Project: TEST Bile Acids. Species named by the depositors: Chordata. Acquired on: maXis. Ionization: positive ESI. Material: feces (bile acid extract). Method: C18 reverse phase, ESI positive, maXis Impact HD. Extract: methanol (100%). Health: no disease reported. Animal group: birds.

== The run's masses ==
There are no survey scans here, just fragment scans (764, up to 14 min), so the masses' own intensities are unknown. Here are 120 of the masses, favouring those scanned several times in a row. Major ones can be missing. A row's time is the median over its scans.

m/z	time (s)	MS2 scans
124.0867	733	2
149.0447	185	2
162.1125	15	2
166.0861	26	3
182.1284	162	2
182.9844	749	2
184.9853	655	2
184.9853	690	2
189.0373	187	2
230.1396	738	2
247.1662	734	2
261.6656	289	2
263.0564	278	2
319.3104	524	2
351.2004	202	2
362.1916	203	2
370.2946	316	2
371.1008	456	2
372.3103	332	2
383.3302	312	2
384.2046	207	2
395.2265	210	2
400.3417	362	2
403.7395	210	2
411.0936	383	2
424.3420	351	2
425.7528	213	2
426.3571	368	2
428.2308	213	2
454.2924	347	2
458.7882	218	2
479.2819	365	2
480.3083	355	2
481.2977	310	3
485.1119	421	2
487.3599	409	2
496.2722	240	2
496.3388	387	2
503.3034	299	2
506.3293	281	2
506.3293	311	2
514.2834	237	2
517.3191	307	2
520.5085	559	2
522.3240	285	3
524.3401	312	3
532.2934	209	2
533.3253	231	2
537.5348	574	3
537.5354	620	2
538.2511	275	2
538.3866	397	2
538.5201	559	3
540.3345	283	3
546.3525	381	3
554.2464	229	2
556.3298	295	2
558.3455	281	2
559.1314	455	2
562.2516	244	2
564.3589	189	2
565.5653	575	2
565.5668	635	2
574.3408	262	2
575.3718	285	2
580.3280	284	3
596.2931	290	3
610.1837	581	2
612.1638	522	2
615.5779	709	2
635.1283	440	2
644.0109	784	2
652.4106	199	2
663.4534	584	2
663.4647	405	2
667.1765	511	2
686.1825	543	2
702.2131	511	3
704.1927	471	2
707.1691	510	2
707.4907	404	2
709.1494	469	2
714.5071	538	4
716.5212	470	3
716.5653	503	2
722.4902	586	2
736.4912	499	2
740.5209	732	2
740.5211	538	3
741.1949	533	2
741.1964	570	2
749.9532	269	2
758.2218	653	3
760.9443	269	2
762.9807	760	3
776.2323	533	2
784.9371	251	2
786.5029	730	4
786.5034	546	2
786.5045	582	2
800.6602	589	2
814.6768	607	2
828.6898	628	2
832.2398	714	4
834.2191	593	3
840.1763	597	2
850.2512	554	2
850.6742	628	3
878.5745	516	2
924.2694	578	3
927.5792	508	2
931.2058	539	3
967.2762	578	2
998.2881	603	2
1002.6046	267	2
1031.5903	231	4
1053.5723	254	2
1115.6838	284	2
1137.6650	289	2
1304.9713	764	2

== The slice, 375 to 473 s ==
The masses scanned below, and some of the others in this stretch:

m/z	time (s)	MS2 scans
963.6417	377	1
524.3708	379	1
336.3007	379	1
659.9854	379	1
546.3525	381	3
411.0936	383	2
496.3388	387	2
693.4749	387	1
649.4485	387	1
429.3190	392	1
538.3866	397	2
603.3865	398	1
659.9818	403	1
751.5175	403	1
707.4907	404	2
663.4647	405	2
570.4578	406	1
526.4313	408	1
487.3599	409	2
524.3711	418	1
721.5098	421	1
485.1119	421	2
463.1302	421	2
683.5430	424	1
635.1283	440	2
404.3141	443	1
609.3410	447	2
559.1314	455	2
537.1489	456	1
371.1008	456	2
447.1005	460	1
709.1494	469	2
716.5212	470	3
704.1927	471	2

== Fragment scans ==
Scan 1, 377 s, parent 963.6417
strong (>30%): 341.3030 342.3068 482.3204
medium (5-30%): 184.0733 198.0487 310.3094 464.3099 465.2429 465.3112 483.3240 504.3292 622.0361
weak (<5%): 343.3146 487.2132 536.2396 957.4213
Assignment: Composition C46H97N2O14P2+; not identified further.

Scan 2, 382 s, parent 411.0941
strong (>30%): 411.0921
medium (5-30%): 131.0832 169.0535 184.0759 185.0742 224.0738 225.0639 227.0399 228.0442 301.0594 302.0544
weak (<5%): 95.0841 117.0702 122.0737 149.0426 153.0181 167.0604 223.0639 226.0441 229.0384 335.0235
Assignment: By mass alone: 167.0604 C11H7N2+, 117.0702 C9H9+. No confident formula. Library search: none.

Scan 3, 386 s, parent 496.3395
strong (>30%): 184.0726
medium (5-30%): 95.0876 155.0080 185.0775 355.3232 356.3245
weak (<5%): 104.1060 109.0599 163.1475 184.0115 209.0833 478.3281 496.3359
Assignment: Composition C24H51NO7P+; not identified further. A better scan would help confirm this. (p = 0.97).
Peaks: 496.3359: precursor; 478.3281: C24H49NO6P+; 184.0726: C5H15NO4P+

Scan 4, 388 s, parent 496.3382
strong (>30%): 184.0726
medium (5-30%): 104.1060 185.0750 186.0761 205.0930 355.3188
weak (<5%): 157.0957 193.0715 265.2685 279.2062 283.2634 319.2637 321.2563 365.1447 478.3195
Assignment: Composition C24H51NO7P+; not identified further. (p = 0.99).
Peaks: 319.2637: C21H35O2+; 283.2634: C18H35O2+; 184.0726: C5H15NO4P+; 104.1060: C5H14NO+

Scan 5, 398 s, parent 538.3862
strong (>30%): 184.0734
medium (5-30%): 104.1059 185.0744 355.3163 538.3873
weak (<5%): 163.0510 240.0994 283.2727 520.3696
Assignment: Lipid: LPC 19:0 (C27H56NO7P, [M+H]+).
Peaks: 538.3873: precursor; 184.0734: C5H15NO4P+; 104.1059: C5H14NO+

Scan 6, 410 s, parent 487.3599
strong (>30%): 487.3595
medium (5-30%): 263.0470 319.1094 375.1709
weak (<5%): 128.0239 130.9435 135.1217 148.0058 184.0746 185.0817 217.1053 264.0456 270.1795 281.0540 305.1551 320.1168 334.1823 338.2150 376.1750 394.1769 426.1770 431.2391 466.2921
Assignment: Ion formula probably C25H52NaO7+. This ion alone may not settle the call.

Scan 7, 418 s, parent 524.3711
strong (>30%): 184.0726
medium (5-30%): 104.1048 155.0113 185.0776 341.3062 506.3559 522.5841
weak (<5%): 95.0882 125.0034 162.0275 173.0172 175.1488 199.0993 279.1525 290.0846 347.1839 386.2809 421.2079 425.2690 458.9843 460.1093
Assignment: No confident formula. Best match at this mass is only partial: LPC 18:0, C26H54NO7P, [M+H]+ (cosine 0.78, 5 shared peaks).

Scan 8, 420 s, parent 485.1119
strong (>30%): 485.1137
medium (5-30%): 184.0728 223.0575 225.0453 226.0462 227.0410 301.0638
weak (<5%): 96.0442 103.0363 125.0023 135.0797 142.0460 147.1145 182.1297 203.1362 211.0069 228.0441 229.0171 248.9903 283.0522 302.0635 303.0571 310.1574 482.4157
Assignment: By mass alone: 135.0797 C9H11O+, 96.0442 C5H6NO+. No confident formula. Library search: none.

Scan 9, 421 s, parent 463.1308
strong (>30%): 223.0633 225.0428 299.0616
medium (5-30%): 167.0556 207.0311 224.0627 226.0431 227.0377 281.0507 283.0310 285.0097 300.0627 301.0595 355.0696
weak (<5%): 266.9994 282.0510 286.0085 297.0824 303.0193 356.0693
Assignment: By mass alone: 167.0556 C6H7N4O2+. No confident formula. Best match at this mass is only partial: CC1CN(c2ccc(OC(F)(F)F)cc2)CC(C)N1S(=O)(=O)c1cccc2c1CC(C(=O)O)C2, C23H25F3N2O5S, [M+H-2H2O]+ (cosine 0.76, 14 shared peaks).

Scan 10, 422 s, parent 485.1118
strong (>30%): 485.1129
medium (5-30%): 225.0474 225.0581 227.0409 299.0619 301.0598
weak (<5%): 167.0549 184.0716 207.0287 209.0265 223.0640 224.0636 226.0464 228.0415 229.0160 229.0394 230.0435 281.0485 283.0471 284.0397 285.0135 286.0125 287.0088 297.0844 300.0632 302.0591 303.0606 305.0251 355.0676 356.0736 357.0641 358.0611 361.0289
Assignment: Reads as siloxane background ion. (p = 0.90)

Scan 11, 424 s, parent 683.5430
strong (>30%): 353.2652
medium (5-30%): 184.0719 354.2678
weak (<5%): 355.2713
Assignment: Composition C38H76NaO8+; not identified further. (p = 0.95).
Peaks: 353.2652: C19H38NaO4+

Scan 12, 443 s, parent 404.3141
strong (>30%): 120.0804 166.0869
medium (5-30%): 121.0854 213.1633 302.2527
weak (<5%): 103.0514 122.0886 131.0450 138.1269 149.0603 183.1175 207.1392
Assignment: Neutral formula C25H41NO3 ([M+H]+); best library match Phe-C16:0, SMILES CCCCCCCCCCCCCCCC(=O)NC(Cc1ccccc1)C(=O)O. The isomer FA 16:0 amide of phenylalanine fits about as well.
Peaks: 166.0869: C9H12NO2+; 149.0603: C9H9O2+; 120.0804: C8H10N+

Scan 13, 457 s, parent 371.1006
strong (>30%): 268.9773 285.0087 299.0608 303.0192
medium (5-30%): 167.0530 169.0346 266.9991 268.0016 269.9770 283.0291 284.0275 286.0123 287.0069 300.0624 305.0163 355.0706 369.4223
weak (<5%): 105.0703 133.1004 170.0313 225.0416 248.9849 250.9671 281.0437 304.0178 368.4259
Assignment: Reads as siloxane background ion. (p = 0.95)

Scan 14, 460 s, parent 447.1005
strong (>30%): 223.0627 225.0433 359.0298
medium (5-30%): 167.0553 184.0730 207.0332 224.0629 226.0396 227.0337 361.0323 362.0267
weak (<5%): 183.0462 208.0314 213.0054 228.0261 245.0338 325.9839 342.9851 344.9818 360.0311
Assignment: Reads as siloxane background ion. (p = 0.95)

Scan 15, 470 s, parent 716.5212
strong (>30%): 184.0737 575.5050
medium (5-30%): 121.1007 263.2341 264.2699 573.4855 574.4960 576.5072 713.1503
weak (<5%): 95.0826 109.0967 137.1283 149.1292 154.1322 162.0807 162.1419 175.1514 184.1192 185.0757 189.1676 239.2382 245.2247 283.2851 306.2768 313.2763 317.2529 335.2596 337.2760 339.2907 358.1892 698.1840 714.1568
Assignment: Composition C39H75NO8P+; not identified further. (p = 1.00).
Peaks: 574.4960: C33H69NO4P+; 573.4855: C37H65O4+; 184.0737: C5H15NO4P+; 121.1007: C9H13+

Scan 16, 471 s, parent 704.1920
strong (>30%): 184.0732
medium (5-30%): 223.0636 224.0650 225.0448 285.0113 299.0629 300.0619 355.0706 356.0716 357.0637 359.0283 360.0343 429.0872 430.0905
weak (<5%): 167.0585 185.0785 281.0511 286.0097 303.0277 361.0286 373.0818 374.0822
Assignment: Reads as siloxane background ion. (p = 0.95)

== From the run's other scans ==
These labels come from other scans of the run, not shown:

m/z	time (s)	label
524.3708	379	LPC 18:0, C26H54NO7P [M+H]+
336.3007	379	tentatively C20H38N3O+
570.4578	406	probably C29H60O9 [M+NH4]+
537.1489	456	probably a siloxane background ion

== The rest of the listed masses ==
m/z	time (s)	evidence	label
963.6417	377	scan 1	probably C46H97N2O14P2+
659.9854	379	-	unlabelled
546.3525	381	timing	probably [M+Na]+ of the molecule that gives 524.3708 (LPC 18:0)
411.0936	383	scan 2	unlabelled
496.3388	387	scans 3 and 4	probably C24H51NO7P+
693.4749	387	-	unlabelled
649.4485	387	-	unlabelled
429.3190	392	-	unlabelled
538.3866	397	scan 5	LPC 19:0, C27H56NO7P [M+H]+
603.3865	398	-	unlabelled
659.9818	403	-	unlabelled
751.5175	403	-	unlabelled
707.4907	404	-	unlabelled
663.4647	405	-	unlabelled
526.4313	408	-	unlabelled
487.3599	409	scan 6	tentatively C25H52NaO7+
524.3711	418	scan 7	unlabelled
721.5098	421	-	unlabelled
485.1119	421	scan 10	probably a siloxane background ion
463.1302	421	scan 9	unlabelled
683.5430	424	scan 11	C38H76NaO8+
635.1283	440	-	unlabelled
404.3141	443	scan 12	putatively Phe-C16:0 or an isomer, C25H41NO3 [M+H]+
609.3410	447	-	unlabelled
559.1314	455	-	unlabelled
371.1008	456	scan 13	probably a siloxane background ion
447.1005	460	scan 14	probably a siloxane background ion
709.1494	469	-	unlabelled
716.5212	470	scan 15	C39H75NO8P+
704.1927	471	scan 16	probably a siloxane background ion

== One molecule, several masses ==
- At 379 s, 2 masses probably come from one molecule, LPC 18:0 (C26H54NO7P): 524.3708 [M+H]+ and 546.3525 [M+Na]+.